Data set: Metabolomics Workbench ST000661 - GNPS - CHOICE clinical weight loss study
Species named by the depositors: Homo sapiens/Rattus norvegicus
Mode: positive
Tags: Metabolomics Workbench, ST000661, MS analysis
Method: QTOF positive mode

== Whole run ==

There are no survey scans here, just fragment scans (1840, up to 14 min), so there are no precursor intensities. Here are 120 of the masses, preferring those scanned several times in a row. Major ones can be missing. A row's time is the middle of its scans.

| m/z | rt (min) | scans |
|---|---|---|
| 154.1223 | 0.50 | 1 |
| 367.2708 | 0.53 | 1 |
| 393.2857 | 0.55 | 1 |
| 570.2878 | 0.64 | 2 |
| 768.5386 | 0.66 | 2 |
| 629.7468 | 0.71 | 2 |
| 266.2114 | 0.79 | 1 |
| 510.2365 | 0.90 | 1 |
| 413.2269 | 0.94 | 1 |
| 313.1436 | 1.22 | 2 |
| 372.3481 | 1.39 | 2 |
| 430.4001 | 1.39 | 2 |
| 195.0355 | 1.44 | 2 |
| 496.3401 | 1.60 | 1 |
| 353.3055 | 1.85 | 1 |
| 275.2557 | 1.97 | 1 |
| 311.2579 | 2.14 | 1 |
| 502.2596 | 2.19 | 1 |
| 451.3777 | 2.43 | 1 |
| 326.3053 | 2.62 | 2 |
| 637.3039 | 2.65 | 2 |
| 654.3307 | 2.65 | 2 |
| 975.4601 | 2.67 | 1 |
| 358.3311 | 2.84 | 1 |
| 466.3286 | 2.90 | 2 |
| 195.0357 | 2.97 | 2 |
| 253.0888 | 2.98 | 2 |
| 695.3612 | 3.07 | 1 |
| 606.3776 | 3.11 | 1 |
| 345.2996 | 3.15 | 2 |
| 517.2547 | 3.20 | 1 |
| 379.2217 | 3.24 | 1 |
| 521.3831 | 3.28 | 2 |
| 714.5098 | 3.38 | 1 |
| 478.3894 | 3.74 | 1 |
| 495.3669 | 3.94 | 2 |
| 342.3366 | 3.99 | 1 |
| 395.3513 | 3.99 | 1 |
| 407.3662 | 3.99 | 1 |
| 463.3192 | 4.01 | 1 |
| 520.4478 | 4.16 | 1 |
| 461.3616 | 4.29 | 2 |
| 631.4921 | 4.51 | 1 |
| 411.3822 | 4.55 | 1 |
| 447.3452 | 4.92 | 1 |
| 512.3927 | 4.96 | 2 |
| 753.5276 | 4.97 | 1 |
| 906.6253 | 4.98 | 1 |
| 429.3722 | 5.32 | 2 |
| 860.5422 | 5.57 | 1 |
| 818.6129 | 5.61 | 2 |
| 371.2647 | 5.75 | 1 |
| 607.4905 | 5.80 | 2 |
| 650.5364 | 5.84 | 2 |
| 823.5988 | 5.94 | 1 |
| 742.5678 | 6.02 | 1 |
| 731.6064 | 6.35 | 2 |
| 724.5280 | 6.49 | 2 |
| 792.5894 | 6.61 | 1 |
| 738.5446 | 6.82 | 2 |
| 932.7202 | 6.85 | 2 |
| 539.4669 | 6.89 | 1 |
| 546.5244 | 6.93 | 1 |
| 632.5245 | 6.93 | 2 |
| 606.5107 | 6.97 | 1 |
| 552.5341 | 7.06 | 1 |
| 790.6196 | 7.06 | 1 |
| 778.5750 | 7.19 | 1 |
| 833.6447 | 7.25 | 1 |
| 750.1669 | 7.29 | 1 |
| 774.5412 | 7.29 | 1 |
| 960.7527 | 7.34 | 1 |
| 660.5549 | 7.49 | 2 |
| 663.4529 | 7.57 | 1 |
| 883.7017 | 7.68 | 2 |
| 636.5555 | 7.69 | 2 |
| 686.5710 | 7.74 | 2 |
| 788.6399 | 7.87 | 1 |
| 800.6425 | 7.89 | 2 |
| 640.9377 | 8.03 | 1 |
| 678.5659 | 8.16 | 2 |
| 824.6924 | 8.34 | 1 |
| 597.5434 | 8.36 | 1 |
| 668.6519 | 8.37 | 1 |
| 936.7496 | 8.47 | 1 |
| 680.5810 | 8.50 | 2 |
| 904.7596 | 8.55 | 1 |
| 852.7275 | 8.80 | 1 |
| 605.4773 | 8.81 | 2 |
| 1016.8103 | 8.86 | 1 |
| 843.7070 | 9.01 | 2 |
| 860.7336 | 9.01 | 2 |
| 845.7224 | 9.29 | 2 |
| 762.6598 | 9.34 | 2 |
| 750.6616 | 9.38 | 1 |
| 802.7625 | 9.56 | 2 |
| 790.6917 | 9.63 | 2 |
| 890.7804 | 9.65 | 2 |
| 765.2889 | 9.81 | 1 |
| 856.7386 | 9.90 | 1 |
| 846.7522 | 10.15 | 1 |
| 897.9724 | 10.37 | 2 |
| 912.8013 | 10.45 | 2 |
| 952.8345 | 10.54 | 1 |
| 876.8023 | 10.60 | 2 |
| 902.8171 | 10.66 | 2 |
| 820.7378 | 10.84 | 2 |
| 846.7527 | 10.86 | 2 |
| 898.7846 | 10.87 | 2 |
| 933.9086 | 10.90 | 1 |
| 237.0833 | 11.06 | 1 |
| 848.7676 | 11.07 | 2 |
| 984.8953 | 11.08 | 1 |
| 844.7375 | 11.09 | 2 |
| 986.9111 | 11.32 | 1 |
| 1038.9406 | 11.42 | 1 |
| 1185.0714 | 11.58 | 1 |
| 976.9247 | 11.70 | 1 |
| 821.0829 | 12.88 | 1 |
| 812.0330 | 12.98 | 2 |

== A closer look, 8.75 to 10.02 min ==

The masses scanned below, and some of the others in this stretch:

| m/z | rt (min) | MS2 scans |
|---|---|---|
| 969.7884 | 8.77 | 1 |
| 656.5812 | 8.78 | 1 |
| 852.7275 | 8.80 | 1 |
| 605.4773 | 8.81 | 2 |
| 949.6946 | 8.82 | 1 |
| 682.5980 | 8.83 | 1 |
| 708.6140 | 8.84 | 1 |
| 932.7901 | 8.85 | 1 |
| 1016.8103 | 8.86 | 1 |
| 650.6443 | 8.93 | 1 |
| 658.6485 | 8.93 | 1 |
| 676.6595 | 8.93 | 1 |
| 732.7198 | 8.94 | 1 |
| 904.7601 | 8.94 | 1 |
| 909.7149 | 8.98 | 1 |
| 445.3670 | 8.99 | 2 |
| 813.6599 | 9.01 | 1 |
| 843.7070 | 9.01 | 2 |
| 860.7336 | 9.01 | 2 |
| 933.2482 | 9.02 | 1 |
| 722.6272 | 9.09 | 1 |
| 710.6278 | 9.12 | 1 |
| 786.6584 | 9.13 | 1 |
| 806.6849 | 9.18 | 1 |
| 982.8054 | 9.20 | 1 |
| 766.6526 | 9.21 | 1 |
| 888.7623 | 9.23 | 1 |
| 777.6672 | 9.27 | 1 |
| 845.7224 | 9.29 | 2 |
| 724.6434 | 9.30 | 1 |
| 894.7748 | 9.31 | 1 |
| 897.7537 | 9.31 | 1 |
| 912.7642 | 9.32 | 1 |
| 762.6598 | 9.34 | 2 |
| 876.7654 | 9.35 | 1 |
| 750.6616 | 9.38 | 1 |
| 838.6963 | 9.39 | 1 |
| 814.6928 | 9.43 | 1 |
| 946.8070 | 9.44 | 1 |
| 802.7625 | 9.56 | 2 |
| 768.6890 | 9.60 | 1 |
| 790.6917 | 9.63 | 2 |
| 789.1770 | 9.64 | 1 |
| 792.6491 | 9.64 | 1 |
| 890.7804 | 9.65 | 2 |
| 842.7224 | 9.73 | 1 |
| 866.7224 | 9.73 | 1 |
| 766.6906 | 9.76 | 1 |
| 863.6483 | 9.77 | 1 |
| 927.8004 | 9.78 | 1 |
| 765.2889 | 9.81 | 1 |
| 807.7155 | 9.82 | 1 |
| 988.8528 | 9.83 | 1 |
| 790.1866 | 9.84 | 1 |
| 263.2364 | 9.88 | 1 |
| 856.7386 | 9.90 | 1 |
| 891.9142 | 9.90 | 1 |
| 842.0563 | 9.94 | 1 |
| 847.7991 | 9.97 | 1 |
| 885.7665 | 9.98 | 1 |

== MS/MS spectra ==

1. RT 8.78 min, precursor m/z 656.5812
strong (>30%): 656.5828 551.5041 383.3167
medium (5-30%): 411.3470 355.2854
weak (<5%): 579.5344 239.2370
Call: C39H78NO6+; most likely C39H74O6 as [M+NH4]+. No structure assigned. Class: Glycerolipids.
Annotated peaks: 239.2370: C16H31O+; 355.2854: C21H39O4+; 383.3167: C23H43O4+; 411.3470: C25H47O4+; 551.5041: C35H67O4+ loss of C4H11NO2; 656.5828: C39H78NO6+ (precursor)

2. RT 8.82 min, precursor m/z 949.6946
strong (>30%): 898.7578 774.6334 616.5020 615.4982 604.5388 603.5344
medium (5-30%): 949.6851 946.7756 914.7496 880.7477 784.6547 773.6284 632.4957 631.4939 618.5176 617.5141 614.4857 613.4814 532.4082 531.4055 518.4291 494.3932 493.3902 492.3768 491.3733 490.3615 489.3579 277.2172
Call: Best ion formula, uncertain: C57H98KO8+. Another ion of the same compound would help confirm this.
Annotated peaks: 277.2172: C18H29O2+; 489.3579: C30H49O5+; 491.3733: C30H51O5+; 493.3902: C30H53O5+; 494.3932: C37H50+•; 531.4055: C33H55O5+; 603.5344: C39H71O4+; 614.4857: C41H67KO+•; 615.4982: C39H67O5+; 616.5020: C41H69KO+•; 617.5141: C39H69O5+; 618.5176: C41H71KO+•; 631.4939: C39H67O6+; 632.4957: C41H69KO2+•; 773.6284: C48H85O7+ loss of C9H13KO; 949.6851: C57H98KO8+ (precursor)

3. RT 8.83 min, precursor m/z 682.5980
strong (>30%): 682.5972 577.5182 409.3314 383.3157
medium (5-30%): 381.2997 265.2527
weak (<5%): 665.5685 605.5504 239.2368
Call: C41H80NO6+; most likely C41H76O6 as [M+NH4]+. No structure assigned. Class: Glycerolipids.
Annotated peaks: 265.2527: C18H33O+; 381.2997: C23H41O4+; 383.3157: C23H43O4+; 409.3314: C25H45O4+; 577.5182: C37H69O4+ loss of C4H11NO2; 682.5972: C41H80NO6+ (precursor)

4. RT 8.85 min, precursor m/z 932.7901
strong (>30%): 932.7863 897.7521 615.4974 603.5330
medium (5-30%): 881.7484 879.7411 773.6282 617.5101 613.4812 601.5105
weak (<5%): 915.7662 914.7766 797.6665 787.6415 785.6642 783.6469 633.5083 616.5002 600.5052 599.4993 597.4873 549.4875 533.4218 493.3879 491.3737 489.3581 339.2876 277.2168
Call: Composition C57H106NO8+; not identified further. Class: Glycerolipids.
Annotated peaks: 277.2168: C18H29O2+; 489.3581: C30H49O5+; 491.3737: C30H51O5+; 493.3879: C30H53O5+; 549.4875: C35H65O4+; 601.5105: C38H67NO4+•; 603.5330: C39H71O4+; 615.4974: C39H67O5+; 633.5083: C39H69O6+; 773.6282: C48H85O7+ loss of C9H21NO; 785.6642: C50H89O6+ loss of C7H17NO2; 787.6415: C49H87O7+ loss of C8H19NO; 879.7411: C57H99O6+ loss of 2 H2O + NH3; 881.7484: C56H99NO6+•; 897.7521: C57H101O7+ loss of H2O + NH3; 915.7662: C57H103O8+ loss of NH3; 932.7863: C57H106NO8+ (precursor)

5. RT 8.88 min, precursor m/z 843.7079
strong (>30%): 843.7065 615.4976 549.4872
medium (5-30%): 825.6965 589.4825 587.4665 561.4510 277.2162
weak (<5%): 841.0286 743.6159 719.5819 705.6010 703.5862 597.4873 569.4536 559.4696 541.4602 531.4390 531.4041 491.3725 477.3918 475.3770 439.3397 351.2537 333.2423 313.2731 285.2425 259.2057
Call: Composition C53H95O7+; not identified further. Another ion of the same compound would help confirm this.
Annotated peaks: 259.2057: C18H27O+; 277.2162: C18H29O2+; 549.4872: C35H65O4+; 561.4510: C35H61O5+; 587.4665: C37H63O5+; 589.4825: C37H65O5+; 597.4873: C39H65O4+; 615.4976: C39H67O5+; 703.5862: C44H79O6+ loss of C9H16O; 719.5819: C44H79O7+ loss of C9H16; 743.6159: C47H83O6+ loss of C6H12O; 825.6965: C53H93O6+ loss of H2O; 843.7065: C53H95O7+ (precursor)

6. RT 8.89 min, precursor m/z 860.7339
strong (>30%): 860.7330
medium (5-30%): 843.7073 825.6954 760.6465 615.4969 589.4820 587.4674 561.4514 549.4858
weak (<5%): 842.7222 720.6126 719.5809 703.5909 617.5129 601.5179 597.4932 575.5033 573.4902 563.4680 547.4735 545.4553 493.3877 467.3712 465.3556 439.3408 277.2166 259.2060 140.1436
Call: Composition C53H98NO7+; not identified further. Class: Glycerolipids.
Annotated peaks: 259.2060: C18H27O+; 277.2166: C18H29O2+; 439.3408: C26H47O5+; 465.3556: C28H49O5+; 467.3712: C28H51O5+; 493.3877: C30H53O5+; 545.4553: C35H61O4+; 547.4735: C35H63O4+; 549.4858: C35H65O4+; 561.4514: C35H61O5+; 563.4680: C35H63O5+; 573.4902: C37H65O4+; 575.5033: C37H67O4+; 587.4674: C37H63O5+; 589.4820: C37H65O5+; 601.5179: C39H69O4+; 615.4969: C39H67O5+; 617.5129: C39H69O5+; 703.5909: C44H79O6+ loss of C9H19NO; 719.5809: C44H79O7+ loss of C9H19N; 720.6126: C44H82NO6+ loss of C9H16O; 760.6465: C47H86NO6+ loss of C6H12O; 825.6954: C53H93O6+ loss of H2O + NH3; 842.7222: C53H96NO6+ loss of H2O; 843.7073: C53H95O7+ loss of NH3; 860.7330: C53H98NO7+ (precursor)

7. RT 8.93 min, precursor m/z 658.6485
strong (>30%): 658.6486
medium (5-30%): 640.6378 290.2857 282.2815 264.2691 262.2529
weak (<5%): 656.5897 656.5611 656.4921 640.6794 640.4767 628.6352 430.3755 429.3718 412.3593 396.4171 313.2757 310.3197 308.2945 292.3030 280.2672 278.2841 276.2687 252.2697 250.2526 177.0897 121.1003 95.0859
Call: Composition C44H84NO2+; not identified further.
Annotated peaks: 250.2526: C17H32N+; 252.2697: C17H34N+; 262.2529: C18H32N+; 264.2691: C18H34N+; 278.2841: C19H36N+; 290.2857: C20H36N+; 308.2945: C20H38NO+; 640.6378: C44H82NO+ loss of H2O; 658.6486: C44H84NO2+ (precursor)

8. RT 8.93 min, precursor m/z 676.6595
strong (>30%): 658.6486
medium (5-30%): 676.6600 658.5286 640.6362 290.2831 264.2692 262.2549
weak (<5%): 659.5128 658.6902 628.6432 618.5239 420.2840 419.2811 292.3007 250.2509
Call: A weak lead: Cer 44:2;O2, C44H85NO3, [M+H]+. This scan alone may not settle the call.
Annotated peaks: 264.2692: C18H34N+; 290.2831: C20H36N+; 658.6486: C44H84NO2+ loss of H2O; 676.6600: C44H86NO3+ (precursor)

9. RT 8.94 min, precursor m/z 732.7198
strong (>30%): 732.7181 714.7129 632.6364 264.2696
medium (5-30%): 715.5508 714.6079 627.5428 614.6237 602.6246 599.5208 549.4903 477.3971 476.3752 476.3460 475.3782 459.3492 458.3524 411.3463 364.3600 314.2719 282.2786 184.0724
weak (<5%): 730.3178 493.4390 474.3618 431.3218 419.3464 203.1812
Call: Likely the lipid Cer 48:2;O2 (C48H93NO3, [M+H]+).
Annotated peaks: 264.2696: C18H34N+; 282.2786: C18H36NO+; 602.6246: C41H80NO+ loss of C7H14O2; 614.6237: C42H80NO+ loss of C6H14O2; 632.6364: C42H82NO2+ loss of C6H12O; 714.7129: C48H92NO2+ loss of H2O; 732.7181: C48H94NO3+ (precursor)

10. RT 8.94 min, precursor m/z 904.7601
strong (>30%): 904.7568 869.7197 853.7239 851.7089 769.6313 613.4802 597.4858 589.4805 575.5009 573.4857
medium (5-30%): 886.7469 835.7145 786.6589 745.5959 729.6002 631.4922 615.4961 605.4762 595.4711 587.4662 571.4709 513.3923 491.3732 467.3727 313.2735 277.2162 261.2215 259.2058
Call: Composition C55H102NO8+; not identified further. Class: Glycerolipids.
Annotated peaks: 259.2058: C18H27O+; 261.2215: C18H29O+; 277.2162: C18H29O2+; 313.2735: C19H37O3+; 467.3727: C28H51O5+; 491.3732: C30H51O5+; 571.4709: C37H63O4+; 573.4857: C37H65O4+; 575.5009: C37H67O4+; 587.4662: C37H63O5+; 589.4805: C37H65O5+; 605.4762: C37H65O6+; 615.4961: C39H67O5+; 631.4922: C39H67O6+; 729.6002: C46H81O6+ loss of C9H21NO2; 745.5959: C46H81O7+ loss of C9H21NO; 786.6589: C49H88NO6+ loss of C6H14O2; 851.7089: C55H95O6+ loss of 2 H2O + NH3; 869.7197: C55H97O7+ loss of H2O + NH3; 886.7469: C55H100NO7+ loss of H2O; 904.7568: C55H102NO8+ (precursor)

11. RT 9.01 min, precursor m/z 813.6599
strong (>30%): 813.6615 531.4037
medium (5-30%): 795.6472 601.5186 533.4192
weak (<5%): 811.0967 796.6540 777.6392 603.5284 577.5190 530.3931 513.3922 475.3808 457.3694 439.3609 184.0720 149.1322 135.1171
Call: Best ion formula, uncertain: C51H89O7+. Another ion of the same compound would help confirm this.
Annotated peaks: 531.4037: C33H55O5+; 533.4192: C33H57O5+; 601.5186: C39H69O4+; 795.6472: C51H87O6+ loss of H2O; 813.6615: C51H89O7+ (precursor)

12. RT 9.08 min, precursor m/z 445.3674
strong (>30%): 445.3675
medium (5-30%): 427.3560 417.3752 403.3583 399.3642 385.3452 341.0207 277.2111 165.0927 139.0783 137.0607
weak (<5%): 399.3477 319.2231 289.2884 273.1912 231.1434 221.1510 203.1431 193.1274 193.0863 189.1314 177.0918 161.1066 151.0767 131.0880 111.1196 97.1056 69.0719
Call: Composition C29H49O3+; not identified further.
Ranked candidates for C29H48O3 [M+H]+: b-hydroxy-4b-methyl-5a-cholest-7-ene-4a-carboxylate, CC(C)CCCC(C)C1CCC2C3=CCC4C(C)(CCC(O)C4(C)C(=O)O)C3CCC21C (16%); 4alpha-carboxy-4beta-methyl-5alpha-cholest-8-en-3beta-ol, CC(C)CCCC(C)C1CCC2C3=C(CCC21C)C1(C)CCC(O)C(C)(C(=O)O)C1CC3 (12%); other (72%)
Annotated peaks: 137.0607: C8H9O2+; 177.0918: C11H13O2+; 193.0863: C11H13O3+; 203.1431: C14H19O+; 289.2884: C21H37+ loss of C8H12O3; 385.3452: C27H45O+ loss of C2H4O2; 399.3642: C28H47O+ loss of CH2O2; 403.3583: C27H47O2+ loss of C2H2O; 417.3752: C28H49O2+ loss of CO; 427.3560: C29H47O2+ loss of H2O; 445.3675: C29H49O3+ (precursor)

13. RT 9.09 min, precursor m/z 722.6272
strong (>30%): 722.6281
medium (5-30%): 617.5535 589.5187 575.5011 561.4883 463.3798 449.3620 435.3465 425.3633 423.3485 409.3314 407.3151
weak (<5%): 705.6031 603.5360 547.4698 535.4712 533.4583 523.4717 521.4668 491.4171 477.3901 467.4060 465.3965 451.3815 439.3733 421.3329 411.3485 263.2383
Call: Composition C44H84NO6+; not identified further. Class: Glycerolipids.
Annotated peaks: 263.2383: C18H31O+; 407.3151: C25H43O4+; 409.3314: C25H45O4+; 411.3485: C25H47O4+; 421.3329: C26H45O4+; 423.3485: C26H47O4+; 425.3633: C26H49O4+; 435.3465: C27H47O4+; 449.3620: C28H49O4+; 463.3798: C29H51O4+; 465.3965: C29H53O4+; 523.4717: C33H63O4+ loss of C11H21NO2; 533.4583: C34H61O4+ loss of C10H23NO2; 535.4712: C34H63O4+ loss of C10H21NO2; 547.4698: C35H63O4+ loss of C9H21NO2; 561.4883: C36H65O4+ loss of C8H19NO2; 575.5011: C37H67O4+ loss of C7H17NO2; 589.5187: C38H69O4+ loss of C6H15NO2; 603.5360: C39H71O4+ loss of C5H13NO2; 705.6031: C44H81O6+ loss of NH3; 722.6281: C44H84NO6+ (precursor)

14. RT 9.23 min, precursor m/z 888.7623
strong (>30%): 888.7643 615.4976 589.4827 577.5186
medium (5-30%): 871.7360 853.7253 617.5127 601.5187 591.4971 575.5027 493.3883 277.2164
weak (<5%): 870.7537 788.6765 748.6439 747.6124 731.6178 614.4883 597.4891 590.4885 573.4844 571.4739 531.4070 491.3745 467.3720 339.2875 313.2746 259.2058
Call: Composition C55H102NO7+; not identified further. Class: Glycerolipids.
Annotated peaks: 277.2164: C18H29O2+; 467.3720: C28H51O5+; 493.3883: C30H53O5+; 575.5027: C37H67O4+; 577.5186: C37H69O4+; 589.4827: C37H65O5+; 591.4971: C37H67O5+; 601.5187: C39H69O4+; 615.4976: C39H67O5+; 617.5127: C39H69O5+; 731.6178: C46H83O6+ loss of C9H19NO; 747.6124: C46H83O7+ loss of C9H19N; 748.6439: C46H86NO6+ loss of C9H16O; 788.6765: C49H90NO6+ loss of C6H12O; 853.7253: C55H97O6+ loss of H2O + NH3; 870.7537: C55H100NO6+ loss of H2O; 871.7360: C55H99O7+ loss of NH3; 888.7643: C55H102NO7+ (precursor)

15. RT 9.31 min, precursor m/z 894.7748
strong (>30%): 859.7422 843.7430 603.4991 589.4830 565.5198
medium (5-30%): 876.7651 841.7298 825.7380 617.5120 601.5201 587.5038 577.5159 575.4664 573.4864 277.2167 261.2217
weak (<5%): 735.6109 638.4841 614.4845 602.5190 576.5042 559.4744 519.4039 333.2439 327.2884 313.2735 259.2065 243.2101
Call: Best ion formula, uncertain: C54H104NO8+. Another ion of the same compound would help confirm this.

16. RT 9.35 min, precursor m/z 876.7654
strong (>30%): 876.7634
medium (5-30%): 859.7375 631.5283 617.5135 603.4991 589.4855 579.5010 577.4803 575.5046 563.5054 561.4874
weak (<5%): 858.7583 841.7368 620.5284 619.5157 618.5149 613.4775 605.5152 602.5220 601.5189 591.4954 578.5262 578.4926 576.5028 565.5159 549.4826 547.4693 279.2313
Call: Composition C54H102NO7+; not identified further. Class: Glycerolipids.
Annotated peaks: 279.2313: C18H31O2+; 561.4874: C36H65O4+; 563.5054: C36H67O4+; 575.5046: C37H67O4+; 577.4803: C36H65O5+; 579.5010: C36H67O5+; 589.4855: C37H65O5+; 601.5189: C39H69O4+; 603.4991: C38H67O5+; 605.5152: C38H69O5+; 617.5135: C39H69O5+; 620.5284: C38H70NO5+; 631.5283: C40H71O5+; 858.7583: C54H100NO6+ loss of H2O; 859.7375: C54H99O7+ loss of NH3; 876.7634: C54H102NO7+ (precursor)

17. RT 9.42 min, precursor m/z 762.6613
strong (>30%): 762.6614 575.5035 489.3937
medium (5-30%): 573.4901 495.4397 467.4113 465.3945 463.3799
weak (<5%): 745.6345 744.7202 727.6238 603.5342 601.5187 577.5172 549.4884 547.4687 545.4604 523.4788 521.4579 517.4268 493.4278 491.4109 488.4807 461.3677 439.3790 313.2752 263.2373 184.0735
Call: Lipid: TG 44:3 (C47H84O6, [M+NH4]+).
Annotated peaks: 439.3790: C27H51O4+; 463.3799: C29H51O4+; 465.3945: C29H53O4+; 467.4113: C29H55O4+; 489.3937: C31H53O4+; 491.4109: C31H55O4+; 495.4397: C31H59O4+; 517.4268: C33H57O4+; 521.4579: C33H61O4+; 549.4884: C35H65O4+; 573.4901: C37H65O4+ loss of C10H23NO2; 575.5035: C37H67O4+ loss of C10H21NO2; 577.5172: C37H69O4+ loss of C10H19NO2; 601.5187: C39H69O4+ loss of C8H19NO2; 603.5342: C39H71O4+ loss of C8H17NO2; 745.6345: C47H85O6+ loss of NH3; 762.6614: C47H88NO6+ (precursor)

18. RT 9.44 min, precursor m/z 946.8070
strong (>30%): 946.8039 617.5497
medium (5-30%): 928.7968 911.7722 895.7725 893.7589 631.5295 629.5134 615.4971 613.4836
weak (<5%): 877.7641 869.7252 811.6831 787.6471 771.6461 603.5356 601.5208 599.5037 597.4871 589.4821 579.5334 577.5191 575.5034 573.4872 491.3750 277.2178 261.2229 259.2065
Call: Composition C58H108NO8+; not identified further. Class: Glycerolipids.
Annotated peaks: 261.2229: C18H29O+; 277.2178: C18H29O2+; 573.4872: C37H65O4+; 575.5034: C37H67O4+; 579.5334: C37H71O4+; 589.4821: C37H65O5+; 599.5037: C39H67O4+; 601.5208: C39H69O4+; 603.5356: C39H71O4+; 615.4971: C39H67O5+; 617.5497: C40H73O4+; 629.5134: C40H69O5+; 631.5295: C40H71O5+; 787.6471: C49H87O7+ loss of C9H21NO; 869.7252: C55H97O7+; 893.7589: C58H101O6+ loss of 2 H2O + NH3; 911.7722: C58H103O7+ loss of H2O + NH3; 928.7968: C58H106NO7+ loss of H2O; 946.8039: C58H108NO8+ (precursor)

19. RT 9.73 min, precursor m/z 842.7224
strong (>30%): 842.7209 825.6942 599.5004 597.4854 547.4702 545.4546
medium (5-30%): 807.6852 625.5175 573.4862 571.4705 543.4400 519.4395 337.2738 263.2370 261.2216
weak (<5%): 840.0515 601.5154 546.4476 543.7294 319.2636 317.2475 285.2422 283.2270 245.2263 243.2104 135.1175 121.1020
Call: Lipid: TG 50:5 (C53H92O6, [M+NH4]+).
Annotated peaks: 261.2216: C18H29O+; 263.2370: C18H31O+; 337.2738: C21H37O3+; 519.4395: C33H59O4+; 543.4400: C35H59O4+; 545.4546: C35H61O4+; 547.4702: C35H63O4+; 571.4705: C37H63O4+; 573.4862: C37H65O4+; 597.4854: C39H65O4+; 625.5175: C41H69O4+; 807.6852: C53H91O5+ loss of H2O + NH3; 825.6942: C53H93O6+ loss of NH3; 842.7209: C53H96NO6+ (precursor)

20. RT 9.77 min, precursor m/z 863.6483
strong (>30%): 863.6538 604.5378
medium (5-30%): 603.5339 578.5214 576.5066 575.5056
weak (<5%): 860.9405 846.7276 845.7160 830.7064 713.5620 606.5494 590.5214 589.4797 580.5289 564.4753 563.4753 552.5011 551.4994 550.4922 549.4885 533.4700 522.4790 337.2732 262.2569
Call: Comes out with scan 19, and together they fit one molecule, C53H92O6, as [M+NH4]+ there and [M+K]+ here. So this ion is probably C53H92KO6+.
Annotated peaks: 575.5056: C37H67O4+; 576.5066: C39H69K+•; 578.5214: C39H71K+•; 603.5339: C39H71O4+; 604.5378: C41H73K+•; 863.6538: C53H92KO6+ (precursor)

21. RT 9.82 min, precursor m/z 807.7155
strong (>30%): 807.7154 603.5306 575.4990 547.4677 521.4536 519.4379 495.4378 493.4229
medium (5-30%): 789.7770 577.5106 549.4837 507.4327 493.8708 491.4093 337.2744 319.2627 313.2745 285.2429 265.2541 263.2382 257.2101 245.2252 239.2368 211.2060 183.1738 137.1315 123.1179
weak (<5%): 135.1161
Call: Best ion formula, uncertain: C49H95N2O6+. Another ion of the same compound would help confirm this.
Annotated peaks: 123.1179: C9H15+; 135.1161: C10H15+; 183.1738: C12H23O+; 211.2060: C14H27O+; 239.2368: C16H31O+; 257.2101: C15H29O3+; 263.2382: C18H31O+; 265.2541: C18H33O+; 285.2429: C17H33O3+; 313.2745: C19H37O3+; 319.2627: C21H35O2+; 337.2744: C21H37O3+; 491.4093: C31H55O4+; 493.4229: C26H57N2O6+; 519.4379: C28H59N2O6+; 521.4536: C28H61N2O6+; 547.4677: C30H63N2O6+; 549.4837: C30H65N2O6+; 575.4990: C32H67N2O6+; 603.5306: C34H71N2O6+; 807.7154: C49H95N2O6+ (precursor)

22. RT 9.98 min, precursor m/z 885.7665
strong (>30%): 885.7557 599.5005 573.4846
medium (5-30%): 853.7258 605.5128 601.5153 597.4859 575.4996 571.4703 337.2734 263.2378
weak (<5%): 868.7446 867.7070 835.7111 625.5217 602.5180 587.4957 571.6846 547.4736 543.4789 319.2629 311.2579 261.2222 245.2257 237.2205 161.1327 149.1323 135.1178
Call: Composition C55H101N2O6+; not identified further. Another ion of the same compound would help confirm this.
Annotated peaks: 135.1178: C10H15+; 149.1323: C11H17+; 161.1327: C12H17+; 237.2205: C16H29O+; 245.2257: C18H29+; 261.2222: C18H29O+; 263.2378: C18H31O+; 311.2579: C19H35O3+; 319.2629: C21H35O2+; 337.2734: C21H37O3+; 543.4789: C36H63O3+; 547.4736: C35H63O4+; 573.4846: C32H65N2O6+; 575.4996: C32H67N2O6+; 599.5005: C34H67N2O6+; 601.5153: C34H69N2O6+; 605.5128: C38H69O5+; 625.5217: C41H69O4+; 868.7446: C55H98NO6+ loss of NH3

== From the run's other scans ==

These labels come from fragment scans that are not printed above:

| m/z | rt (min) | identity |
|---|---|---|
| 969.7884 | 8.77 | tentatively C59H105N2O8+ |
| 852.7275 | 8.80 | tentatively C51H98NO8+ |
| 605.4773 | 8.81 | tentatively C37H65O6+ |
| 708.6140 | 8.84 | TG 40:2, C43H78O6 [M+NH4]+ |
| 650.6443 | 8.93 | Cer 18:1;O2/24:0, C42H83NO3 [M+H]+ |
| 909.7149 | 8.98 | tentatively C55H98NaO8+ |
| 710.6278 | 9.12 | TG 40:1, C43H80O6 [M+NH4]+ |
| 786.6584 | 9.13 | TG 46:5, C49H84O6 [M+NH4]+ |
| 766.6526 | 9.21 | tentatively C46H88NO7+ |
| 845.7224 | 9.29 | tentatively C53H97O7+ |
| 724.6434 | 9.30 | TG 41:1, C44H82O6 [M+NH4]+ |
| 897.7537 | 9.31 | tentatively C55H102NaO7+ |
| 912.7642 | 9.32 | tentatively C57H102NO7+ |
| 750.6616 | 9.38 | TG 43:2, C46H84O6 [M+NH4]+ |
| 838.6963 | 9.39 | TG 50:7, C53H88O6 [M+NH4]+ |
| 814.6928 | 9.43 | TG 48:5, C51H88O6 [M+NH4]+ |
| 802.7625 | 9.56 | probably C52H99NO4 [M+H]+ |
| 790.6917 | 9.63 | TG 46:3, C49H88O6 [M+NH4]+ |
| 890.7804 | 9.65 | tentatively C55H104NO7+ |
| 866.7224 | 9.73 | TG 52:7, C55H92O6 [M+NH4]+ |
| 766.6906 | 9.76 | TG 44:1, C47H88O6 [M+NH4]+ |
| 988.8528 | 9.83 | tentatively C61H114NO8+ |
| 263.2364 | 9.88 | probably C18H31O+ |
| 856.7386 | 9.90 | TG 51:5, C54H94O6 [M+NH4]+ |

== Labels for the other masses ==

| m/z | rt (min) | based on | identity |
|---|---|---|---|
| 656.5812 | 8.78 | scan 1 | probably C39H74O6 [M+NH4]+ |
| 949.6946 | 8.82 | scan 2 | tentatively C57H98KO8+ |
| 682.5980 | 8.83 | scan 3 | probably C41H76O6 [M+NH4]+ |
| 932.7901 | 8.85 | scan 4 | C57H106NO8+ |
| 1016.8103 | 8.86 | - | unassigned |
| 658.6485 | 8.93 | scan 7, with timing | probably [M+H-H2O]+ of the molecule that gives 676.6595 (tentatively Cer 44:2;O2) |
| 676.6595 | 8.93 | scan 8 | tentatively Cer 44:2;O2, C44H85NO3 [M+H]+ |
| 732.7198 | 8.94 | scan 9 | likely Cer 48:2;O2, C48H93NO3 [M+H]+ |
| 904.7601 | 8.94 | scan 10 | C55H102NO8+ |
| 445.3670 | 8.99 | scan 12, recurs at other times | C29H49O3+ (perhaps background, or a peak's tail) |
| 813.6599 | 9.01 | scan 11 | tentatively C51H89O7+ |
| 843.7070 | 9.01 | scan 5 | probably C53H95O7+ |
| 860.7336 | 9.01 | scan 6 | C53H98NO7+ |
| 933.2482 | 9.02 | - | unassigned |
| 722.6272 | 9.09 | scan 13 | C44H84NO6+ |
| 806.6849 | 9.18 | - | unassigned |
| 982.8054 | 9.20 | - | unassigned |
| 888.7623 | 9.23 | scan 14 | C55H102NO7+ |
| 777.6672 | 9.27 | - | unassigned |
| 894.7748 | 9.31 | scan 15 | tentatively C54H104NO8+ |
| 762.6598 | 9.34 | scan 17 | TG 44:3, C47H84O6 [M+NH4]+ |
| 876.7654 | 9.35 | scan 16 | C54H102NO7+ |
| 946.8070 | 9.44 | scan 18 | C58H108NO8+ |
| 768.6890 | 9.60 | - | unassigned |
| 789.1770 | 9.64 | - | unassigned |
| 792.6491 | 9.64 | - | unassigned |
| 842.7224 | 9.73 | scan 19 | TG 50:5, C53H92O6 [M+NH4]+ |
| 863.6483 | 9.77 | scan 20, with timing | probably [M+K]+ of the molecule that gives 842.7224 (TG 50:5) |
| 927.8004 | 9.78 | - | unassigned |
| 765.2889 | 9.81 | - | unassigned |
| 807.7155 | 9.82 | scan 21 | tentatively C49H95N2O6+ |
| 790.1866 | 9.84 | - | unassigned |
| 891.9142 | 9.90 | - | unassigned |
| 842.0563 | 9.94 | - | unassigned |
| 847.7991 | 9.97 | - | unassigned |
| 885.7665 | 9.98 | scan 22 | probably C55H101N2O6+ |

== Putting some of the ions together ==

- At 8.93 min, 2 masses probably come from one molecule, tentatively Cer 44:2;O2 (C44H85NO3): 676.6595 [M+H]+ and 658.6485 [M+H-H2O]+.
- At 9.73 min, 2 masses probably come from one molecule, TG 50:5 (C53H92O6): 842.7224 [M+NH4]+ and 863.6483 [M+K]+.